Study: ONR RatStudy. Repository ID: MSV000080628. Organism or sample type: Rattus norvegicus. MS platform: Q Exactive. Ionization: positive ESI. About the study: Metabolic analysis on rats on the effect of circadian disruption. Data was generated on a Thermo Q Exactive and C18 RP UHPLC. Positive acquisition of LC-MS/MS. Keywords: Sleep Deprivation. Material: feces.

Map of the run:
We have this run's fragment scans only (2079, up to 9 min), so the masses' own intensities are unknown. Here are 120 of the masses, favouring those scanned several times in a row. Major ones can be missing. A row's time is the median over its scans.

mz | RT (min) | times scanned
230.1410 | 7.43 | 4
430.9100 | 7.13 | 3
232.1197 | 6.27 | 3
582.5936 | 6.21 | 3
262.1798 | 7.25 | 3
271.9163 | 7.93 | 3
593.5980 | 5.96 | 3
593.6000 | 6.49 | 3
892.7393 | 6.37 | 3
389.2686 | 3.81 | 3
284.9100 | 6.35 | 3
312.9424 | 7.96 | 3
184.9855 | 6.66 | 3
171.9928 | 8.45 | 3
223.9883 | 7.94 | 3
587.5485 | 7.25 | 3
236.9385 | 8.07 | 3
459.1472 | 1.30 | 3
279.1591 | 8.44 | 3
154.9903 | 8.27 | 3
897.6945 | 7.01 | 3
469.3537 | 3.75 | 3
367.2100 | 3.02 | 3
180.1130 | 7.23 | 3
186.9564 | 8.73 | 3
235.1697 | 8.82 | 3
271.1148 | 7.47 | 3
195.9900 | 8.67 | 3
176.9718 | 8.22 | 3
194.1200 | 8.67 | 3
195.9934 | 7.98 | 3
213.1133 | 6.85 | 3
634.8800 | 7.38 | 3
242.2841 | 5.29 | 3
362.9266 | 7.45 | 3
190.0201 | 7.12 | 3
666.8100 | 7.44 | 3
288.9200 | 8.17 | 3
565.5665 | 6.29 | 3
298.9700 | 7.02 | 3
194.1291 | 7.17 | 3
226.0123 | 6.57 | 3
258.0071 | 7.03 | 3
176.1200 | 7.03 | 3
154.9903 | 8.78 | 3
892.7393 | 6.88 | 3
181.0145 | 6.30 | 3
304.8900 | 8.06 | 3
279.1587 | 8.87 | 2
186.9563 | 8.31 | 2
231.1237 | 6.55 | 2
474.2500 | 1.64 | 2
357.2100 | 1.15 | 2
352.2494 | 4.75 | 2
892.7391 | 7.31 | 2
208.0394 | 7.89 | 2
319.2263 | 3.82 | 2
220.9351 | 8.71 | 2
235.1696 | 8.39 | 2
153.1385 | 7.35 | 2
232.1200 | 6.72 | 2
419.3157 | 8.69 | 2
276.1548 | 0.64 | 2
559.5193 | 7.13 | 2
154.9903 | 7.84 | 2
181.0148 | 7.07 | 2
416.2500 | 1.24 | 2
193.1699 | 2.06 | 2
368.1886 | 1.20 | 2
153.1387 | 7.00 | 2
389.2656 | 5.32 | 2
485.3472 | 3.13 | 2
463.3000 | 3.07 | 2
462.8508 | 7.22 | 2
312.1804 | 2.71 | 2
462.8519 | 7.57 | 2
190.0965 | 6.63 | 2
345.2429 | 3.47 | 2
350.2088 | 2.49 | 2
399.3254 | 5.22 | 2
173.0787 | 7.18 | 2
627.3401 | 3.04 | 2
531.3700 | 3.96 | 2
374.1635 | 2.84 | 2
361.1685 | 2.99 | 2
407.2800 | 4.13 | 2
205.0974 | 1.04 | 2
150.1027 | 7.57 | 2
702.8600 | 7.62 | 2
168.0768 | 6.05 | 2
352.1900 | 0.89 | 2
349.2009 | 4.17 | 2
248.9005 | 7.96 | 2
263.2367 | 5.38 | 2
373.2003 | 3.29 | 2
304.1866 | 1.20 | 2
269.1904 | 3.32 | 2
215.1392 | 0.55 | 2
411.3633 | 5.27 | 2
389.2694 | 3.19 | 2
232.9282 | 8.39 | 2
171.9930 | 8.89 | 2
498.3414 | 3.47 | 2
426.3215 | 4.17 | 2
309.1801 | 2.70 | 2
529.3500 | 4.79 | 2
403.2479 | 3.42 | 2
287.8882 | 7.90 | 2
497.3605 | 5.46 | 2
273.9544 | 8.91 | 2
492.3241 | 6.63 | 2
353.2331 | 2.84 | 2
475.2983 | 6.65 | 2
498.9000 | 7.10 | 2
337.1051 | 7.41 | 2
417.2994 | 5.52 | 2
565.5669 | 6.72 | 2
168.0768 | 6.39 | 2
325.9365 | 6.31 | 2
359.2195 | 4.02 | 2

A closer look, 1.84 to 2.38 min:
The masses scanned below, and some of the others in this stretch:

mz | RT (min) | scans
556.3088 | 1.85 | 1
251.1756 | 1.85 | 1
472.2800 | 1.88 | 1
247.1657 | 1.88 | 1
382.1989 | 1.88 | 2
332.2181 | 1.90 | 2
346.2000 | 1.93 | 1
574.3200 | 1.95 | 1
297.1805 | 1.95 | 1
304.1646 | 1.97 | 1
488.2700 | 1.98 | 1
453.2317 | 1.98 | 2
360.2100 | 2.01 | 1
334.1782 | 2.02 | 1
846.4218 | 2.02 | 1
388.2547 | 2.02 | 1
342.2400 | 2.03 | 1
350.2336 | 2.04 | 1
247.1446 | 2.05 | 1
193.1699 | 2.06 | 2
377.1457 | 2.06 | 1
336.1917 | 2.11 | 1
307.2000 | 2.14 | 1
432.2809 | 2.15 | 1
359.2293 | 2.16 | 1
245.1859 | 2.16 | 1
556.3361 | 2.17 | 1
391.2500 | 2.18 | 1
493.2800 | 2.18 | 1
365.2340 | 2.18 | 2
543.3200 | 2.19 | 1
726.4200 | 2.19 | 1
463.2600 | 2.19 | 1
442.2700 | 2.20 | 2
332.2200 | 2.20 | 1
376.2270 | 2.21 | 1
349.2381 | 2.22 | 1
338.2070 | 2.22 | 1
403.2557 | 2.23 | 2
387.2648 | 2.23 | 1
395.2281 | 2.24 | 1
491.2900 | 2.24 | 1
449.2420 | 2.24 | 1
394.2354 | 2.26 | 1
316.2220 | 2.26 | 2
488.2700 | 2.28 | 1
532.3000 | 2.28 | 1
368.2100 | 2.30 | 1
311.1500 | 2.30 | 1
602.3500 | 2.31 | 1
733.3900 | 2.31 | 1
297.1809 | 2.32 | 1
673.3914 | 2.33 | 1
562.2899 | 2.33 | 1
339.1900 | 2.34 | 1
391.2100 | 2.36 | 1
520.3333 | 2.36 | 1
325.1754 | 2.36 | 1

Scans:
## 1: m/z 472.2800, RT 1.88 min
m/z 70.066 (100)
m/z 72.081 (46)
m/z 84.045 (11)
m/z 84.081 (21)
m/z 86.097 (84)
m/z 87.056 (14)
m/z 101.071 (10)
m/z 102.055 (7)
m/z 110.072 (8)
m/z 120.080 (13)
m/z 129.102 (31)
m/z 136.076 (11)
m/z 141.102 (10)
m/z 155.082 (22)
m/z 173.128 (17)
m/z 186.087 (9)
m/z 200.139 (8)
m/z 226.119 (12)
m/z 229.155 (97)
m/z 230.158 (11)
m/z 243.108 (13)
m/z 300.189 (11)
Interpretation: Likely formula C21H37N5O7 ([M+H]+, ion C21H38N5O7+).

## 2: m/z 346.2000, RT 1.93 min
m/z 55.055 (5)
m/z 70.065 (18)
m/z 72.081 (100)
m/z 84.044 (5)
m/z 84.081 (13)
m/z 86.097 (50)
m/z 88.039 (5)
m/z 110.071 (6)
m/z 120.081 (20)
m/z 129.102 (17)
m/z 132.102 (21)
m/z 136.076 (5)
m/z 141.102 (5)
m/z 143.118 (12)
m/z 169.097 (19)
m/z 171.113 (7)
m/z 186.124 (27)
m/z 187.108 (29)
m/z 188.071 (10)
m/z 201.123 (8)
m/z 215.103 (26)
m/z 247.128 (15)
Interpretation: Likely formula C15H27N3O6 ([M+H]+, ion C15H28N3O6+). Class: Polypeptides.
Possible structures for C15H27N3O6 [M+H]+ (probability): Val-Asp-Ile, CCC(C)C(NC(=O)C(CC(=O)O)NC(=O)C(N)C(C)C)C(=O)O (9%); Val-Asp-Leu, CC(C)CC(NC(=O)C(CC(=O)O)NC(=O)C(N)C(C)C)C(=O)O (7%); none of these (84%)

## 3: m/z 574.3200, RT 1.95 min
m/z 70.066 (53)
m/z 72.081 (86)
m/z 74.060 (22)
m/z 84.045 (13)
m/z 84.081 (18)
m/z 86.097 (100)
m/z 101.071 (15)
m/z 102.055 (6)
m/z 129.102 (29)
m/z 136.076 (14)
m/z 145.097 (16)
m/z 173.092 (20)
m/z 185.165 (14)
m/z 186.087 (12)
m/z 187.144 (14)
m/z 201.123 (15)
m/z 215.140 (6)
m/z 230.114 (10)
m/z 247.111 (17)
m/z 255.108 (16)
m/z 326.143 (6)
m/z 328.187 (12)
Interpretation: Tentative composition C24H44N7O9+. Another ion of the same compound would help confirm this.

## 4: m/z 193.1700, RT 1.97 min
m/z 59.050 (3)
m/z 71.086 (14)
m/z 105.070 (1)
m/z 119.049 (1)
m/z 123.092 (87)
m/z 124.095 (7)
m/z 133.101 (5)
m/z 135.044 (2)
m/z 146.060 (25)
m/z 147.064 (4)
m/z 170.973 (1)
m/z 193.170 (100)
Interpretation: Composition C12H21N2+; not identified further.

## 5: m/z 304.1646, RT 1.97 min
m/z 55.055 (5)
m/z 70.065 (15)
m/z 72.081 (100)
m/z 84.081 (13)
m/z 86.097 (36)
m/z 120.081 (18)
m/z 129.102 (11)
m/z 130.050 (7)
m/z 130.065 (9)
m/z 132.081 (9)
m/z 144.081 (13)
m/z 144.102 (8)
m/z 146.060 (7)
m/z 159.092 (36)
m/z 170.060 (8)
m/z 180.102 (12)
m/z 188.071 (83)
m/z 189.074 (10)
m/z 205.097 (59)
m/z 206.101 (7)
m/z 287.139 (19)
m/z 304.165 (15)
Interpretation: Marker ions: 72.081 valine immonium. Level 2: Val-trp | C16H21N3O3 | [M+H]+ | CC(C)C(N)C(=O)NC(Cc1c[nH]c2ccccc12)C(=O)O. (Carboxylic acids and derivatives)

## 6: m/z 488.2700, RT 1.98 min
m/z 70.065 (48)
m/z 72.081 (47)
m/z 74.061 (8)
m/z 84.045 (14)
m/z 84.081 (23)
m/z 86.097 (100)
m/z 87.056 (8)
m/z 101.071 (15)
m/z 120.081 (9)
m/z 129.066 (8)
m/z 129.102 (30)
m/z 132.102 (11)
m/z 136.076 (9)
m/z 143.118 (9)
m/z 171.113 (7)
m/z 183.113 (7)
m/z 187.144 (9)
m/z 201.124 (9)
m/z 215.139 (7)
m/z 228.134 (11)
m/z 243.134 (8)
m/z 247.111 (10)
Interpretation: Fragment formulas: 86.097 C5H12N+, 72.081 C4H10N+, 70.065 C4H8N+. Composition C21H38N5O8+; not identified further.

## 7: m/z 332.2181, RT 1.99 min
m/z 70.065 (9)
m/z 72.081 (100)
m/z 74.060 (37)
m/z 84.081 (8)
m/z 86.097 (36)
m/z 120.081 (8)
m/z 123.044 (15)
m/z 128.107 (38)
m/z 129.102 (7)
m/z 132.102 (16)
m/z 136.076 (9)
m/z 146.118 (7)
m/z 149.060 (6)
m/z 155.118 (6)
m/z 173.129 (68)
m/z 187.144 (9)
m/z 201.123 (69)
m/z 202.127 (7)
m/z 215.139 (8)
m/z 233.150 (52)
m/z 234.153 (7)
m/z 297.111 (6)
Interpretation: Assigned ions: 233.150 C10H21N2O4+, 201.123 C9H17N2O3+, 173.129 C8H17N2O2+, 72.081 C4H10N+. Likely formula C15H29N3O5 ([M+H]+, ion C15H30N3O5+). Class: Polypeptides.
Possible structures for C15H29N3O5 [M+H]+ (probability): Val-Thr-Leu, CC(C)CC(NC(=O)C(NC(=O)C(N)C(C)C)C(C)O)C(=O)O (13%); Val-Thr-Ile, CCC(C)C(NC(=O)C(NC(=O)C(N)C(C)C)C(C)O)C(=O)O (5%); none of these (82%)

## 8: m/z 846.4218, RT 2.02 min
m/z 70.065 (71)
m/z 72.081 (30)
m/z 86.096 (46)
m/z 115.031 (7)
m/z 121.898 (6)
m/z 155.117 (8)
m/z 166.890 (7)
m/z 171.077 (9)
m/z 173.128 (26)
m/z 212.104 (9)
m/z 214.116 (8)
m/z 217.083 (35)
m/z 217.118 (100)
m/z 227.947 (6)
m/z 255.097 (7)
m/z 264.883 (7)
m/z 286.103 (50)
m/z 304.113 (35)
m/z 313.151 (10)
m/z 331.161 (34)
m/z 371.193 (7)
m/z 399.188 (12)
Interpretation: Fragments: 286.103 C11H16N3O6+, 173.128 C8H17N2O2+, 171.077 C7H11N2O3+, 86.096 C5H12N+, 72.081 C4H10N+, 70.065 C4H8N+. Composition C35H60N9O15+; not identified further.

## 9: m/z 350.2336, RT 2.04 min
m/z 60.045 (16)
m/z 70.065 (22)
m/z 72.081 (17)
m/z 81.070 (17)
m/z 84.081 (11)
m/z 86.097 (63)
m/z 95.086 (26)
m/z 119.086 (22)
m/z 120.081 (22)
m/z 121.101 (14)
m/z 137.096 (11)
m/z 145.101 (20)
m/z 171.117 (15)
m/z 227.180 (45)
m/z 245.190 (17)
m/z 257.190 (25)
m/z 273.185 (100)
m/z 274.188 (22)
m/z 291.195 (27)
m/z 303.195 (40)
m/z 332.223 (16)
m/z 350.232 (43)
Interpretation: Assigned ions: 303.195 C19H27O3+, 273.185 C18H25O2+, 227.180 C17H23+, 86.097 C5H12N+. Composition C20H32NO4+; not identified further.

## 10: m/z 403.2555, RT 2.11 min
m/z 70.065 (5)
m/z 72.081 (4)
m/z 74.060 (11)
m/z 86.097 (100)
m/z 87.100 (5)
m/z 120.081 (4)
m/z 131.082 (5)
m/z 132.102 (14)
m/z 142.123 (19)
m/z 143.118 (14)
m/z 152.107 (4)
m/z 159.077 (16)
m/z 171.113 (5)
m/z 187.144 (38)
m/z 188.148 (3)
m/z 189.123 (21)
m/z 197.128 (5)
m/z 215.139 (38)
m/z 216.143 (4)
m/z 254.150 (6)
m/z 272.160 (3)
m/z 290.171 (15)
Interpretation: Likely formula C18H34N4O6 ([M+H]+, ion C18H35N4O6+). Class: Polypeptides.

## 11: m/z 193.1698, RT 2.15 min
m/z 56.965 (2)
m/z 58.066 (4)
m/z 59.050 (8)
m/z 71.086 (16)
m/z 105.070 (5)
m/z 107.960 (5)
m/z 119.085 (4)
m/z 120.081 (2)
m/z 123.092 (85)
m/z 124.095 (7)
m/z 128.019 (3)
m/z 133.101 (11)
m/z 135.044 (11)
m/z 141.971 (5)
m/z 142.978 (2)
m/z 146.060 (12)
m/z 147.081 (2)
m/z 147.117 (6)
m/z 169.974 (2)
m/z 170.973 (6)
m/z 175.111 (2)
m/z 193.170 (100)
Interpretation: Tentative composition C12H21N2+.

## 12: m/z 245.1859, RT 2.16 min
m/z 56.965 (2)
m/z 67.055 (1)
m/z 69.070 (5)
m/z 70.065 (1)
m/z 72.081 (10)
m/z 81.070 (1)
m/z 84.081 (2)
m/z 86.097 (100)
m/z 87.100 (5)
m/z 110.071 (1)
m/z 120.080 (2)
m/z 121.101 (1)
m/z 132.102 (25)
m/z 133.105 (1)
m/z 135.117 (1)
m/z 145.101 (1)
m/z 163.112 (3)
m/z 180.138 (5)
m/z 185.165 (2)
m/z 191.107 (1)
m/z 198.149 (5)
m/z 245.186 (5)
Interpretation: Fragment formulas: 185.165 C10H21N2O+, 132.102 C6H14NO2+, 120.080 C8H10N+, 86.097 C5H12N+, 72.081 C4H10N+, 69.070 C5H9+. C12H24N2O3, seen as [M+H]+. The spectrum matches H-Leu-Ile-OH, CCC(C)C(NC(=O)C(N)CC(C)C)C(=O)O (MSI level 2). A positional isomer or stereoisomer could give the same spectrum. Class: Carboxylic acids and derivatives.

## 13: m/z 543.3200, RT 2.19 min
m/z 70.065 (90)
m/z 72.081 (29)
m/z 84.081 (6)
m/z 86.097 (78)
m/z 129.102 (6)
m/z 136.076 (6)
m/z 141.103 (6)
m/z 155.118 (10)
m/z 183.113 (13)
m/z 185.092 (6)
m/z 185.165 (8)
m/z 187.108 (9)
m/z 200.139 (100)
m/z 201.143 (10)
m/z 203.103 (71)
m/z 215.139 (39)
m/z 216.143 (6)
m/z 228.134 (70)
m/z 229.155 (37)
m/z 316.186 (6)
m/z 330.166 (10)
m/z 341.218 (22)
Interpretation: Small ions: 141.103 C7H13N2O+, 86.097 C5H12N+, 84.081 C5H10N+, 72.081 C4H10N+, 70.065 C4H8N+.

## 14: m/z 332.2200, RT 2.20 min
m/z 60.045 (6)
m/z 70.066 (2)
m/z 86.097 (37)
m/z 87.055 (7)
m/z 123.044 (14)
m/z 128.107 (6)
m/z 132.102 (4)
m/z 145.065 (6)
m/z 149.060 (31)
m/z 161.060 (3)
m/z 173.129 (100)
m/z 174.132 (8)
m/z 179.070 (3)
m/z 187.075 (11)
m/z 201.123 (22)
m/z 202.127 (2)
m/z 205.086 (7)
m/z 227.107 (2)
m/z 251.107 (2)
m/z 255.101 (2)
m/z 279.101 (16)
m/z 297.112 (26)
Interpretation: Assigned product ions: 173.129 C8H17N2O2+, 149.060 C9H9O2+, 86.097 C5H12N+. [M+H]+ of C15H29N3O5; a weak lead is Ser-Ile-Ile, CCC(C)C(NC(=O)C(NC(=O)C(N)CO)C(C)CC)C(=O)O or something close to it. Class: Carboxylic acids and derivatives.
Possible structures for C15H29N3O5 [M+H]+ (probability): Ser-Ile-Ile, CCC(C)C(NC(=O)C(NC(=O)C(N)CO)C(C)CC)C(=O)O (9%); Ser-Leu-Leu, CC(C)CC(NC(=O)C(CC(C)C)NC(=O)C(N)CO)C(=O)O (4%); Ser-Ile-Leu, CCC(C)C(NC(=O)C(N)CO)C(=O)NC(CC(C)C)C(=O)O (3%); none of these (84%)

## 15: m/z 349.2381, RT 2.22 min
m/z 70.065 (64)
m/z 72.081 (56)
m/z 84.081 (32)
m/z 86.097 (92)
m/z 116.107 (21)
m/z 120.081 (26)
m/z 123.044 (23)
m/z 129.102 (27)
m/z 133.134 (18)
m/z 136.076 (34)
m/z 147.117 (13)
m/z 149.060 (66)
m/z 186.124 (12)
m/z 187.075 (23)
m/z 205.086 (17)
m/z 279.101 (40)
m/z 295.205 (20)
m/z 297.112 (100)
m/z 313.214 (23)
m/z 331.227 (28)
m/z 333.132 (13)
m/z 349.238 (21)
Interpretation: Neutral losses: H2O to 331.227. Small ions: 120.081 C8H10N+, 86.097 C5H12N+, 84.081 C5H10N+, 72.081 C4H10N+, 70.065 C4H8N+.

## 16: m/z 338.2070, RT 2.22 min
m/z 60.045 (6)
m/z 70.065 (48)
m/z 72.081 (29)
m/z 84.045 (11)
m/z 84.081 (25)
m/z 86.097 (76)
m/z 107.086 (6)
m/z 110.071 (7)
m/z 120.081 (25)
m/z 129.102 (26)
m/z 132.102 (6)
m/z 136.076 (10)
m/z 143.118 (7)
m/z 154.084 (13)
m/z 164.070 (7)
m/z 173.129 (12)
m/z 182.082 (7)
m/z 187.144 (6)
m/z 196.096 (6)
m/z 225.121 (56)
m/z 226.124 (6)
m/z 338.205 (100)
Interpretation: Small ions: 120.081 C8H10N+, 86.097 C5H12N+, 84.081 C5H10N+, 72.081 C4H10N+, 70.065 C4H8N+.

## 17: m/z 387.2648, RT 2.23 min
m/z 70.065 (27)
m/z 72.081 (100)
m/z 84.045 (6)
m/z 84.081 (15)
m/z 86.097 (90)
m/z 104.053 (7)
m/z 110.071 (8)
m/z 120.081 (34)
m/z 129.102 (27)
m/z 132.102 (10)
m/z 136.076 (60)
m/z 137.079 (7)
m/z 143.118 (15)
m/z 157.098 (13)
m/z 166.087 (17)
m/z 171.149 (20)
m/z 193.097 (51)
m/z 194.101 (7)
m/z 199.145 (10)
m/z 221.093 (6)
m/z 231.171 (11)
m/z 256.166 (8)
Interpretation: Candidate ion formulas, none certain: C23H35N2O3+ 0.46. Small ions: 120.081 C8H10N+, 86.097 C5H12N+, 84.081 C5H10N+, 72.081 C4H10N+, 70.065 C4H8N+.

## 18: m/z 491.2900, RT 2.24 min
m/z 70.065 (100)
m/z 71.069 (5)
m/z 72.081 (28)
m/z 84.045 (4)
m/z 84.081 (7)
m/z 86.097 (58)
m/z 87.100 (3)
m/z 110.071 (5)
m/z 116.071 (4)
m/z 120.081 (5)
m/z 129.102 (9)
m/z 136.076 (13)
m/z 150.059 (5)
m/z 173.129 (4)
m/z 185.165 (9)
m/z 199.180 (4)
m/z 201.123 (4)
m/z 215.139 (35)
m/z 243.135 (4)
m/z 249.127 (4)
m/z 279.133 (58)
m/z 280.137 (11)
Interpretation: Tentative composition C25H39N4O6+. A better scan would help confirm this.

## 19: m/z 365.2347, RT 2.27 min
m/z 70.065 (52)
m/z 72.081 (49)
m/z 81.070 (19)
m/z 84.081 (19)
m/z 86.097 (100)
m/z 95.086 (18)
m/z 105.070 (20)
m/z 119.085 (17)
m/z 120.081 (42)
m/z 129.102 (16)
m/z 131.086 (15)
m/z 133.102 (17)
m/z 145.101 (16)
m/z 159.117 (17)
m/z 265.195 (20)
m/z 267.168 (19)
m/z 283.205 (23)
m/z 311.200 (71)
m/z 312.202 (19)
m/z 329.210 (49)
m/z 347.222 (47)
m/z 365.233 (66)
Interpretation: Candidate ion formulas, none certain: C22H29N4O+ 0.65. The first would be C22H28N4O as [M+H]+. Small ions: 120.081 C8H10N+, 105.070 C8H9+, 86.097 C5H12N+, 72.081 C4H10N+, 70.065 C4H8N+.

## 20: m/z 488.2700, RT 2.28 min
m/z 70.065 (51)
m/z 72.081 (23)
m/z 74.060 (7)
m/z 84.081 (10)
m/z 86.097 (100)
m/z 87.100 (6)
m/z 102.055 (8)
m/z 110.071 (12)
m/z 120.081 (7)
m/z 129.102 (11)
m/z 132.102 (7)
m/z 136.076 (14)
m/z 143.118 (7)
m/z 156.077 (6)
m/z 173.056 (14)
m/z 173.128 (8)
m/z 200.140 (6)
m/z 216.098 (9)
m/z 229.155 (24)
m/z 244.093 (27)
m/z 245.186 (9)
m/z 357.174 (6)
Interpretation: Peaks explained: 86.097 C5H12N+, 70.065 C4H8N+. Tentative composition C21H38N5O8+.

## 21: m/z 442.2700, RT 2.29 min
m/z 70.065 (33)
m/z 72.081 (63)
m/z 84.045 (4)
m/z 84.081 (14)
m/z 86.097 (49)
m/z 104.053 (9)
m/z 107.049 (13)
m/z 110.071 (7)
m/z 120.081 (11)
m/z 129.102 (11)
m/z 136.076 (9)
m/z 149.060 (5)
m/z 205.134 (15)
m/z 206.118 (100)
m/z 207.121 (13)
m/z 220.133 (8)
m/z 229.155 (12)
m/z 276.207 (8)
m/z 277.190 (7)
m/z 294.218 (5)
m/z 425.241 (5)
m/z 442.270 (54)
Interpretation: Likely formula C25H35N3O4 ([M+H]+, ion C25H36N3O4+). Class: Phenols.
Possible structures for C25H35N3O4 [M+H]+ (probability): NCCCCN(CCCNC(=O)CCc1ccc(O)cc1)C(=O)CCc1ccc(O)cc1 (in silico) (9%); O=C(CCc1ccc(O)cc1)NCCCCNCCCNC(=O)CCc1ccc(O)cc1 (in silico) (5%); none of these (86%)

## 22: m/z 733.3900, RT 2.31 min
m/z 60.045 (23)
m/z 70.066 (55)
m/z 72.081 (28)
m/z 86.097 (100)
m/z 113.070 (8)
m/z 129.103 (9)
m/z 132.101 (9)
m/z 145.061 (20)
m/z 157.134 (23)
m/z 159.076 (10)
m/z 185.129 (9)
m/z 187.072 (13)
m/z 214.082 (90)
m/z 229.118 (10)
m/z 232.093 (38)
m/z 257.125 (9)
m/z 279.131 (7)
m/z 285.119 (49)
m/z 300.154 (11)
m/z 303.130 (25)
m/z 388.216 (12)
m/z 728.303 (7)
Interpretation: Small ions: 157.134 C8H17N2O+, 86.097 C5H12N+, 72.081 C4H10N+, 70.066 C4H8N+, 60.045 C2H6NO+.

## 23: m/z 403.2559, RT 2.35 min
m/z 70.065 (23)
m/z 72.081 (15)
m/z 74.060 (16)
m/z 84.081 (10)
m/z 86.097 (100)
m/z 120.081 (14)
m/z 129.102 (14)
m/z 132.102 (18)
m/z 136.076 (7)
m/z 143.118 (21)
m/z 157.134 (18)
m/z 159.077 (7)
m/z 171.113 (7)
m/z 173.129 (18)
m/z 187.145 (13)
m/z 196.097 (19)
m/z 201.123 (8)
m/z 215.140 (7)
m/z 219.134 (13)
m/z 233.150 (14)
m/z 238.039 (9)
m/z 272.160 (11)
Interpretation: Likely formula C18H34N4O6 ([M+H]+, ion C18H35N4O6+). A better scan would help confirm this.

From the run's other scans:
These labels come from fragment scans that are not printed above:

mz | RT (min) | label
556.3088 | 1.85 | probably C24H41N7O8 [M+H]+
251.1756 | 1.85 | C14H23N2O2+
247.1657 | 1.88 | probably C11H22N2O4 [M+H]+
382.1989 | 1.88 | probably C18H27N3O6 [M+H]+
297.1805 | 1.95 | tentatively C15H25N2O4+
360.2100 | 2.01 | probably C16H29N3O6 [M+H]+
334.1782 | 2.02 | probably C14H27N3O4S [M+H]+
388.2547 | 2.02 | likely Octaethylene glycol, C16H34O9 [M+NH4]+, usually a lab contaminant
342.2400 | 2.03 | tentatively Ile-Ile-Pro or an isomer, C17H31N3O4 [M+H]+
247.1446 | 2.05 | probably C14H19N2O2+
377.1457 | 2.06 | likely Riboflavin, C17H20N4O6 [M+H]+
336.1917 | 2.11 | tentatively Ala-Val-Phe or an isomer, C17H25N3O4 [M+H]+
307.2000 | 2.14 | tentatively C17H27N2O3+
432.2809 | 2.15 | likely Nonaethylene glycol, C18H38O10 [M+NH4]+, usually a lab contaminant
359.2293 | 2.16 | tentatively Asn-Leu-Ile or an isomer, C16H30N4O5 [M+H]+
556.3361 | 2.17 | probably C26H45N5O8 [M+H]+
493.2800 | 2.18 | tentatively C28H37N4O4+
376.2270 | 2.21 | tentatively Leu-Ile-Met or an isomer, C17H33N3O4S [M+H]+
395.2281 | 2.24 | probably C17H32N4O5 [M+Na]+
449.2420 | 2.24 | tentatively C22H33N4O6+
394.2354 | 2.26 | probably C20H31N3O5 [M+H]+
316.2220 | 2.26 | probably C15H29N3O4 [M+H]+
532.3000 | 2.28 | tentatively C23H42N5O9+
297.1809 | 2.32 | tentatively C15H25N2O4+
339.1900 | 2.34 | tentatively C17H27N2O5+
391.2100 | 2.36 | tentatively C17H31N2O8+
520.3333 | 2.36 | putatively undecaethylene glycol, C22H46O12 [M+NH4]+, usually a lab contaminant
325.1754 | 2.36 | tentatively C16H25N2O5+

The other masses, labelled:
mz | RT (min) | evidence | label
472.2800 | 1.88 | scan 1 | probably C21H37N5O7 [M+H]+
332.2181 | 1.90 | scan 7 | probably C15H29N3O5 [M+H]+
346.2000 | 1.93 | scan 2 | probably C15H27N3O6 [M+H]+
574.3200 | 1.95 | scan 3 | tentatively C24H44N7O9+
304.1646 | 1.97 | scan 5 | putatively Val-trp, C16H21N3O3 [M+H]+
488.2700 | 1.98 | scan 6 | C21H38N5O8+
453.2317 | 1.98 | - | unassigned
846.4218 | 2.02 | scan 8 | C35H60N9O15+
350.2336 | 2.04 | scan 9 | C20H32NO4+
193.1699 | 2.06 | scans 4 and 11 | C12H21N2+
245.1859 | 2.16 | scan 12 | putatively H-Leu-Ile-OH or an isomer, C12H24N2O3 [M+H]+
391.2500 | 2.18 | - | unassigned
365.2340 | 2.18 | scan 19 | unassigned
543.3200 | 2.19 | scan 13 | unassigned
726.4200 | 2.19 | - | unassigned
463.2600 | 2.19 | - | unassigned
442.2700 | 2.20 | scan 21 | probably C25H35N3O4 [M+H]+
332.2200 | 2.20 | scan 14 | tentatively Ser-Ile-Ile or an isomer, C15H29N3O5 [M+H]+
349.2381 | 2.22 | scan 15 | unassigned
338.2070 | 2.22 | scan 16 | unassigned
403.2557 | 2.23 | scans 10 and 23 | probably C18H34N4O6 [M+H]+
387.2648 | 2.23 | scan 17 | unassigned
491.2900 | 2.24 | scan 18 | tentatively C25H39N4O6+
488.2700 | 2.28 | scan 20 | tentatively C21H38N5O8+
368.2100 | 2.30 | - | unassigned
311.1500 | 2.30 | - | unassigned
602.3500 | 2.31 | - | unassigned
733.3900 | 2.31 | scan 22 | unassigned
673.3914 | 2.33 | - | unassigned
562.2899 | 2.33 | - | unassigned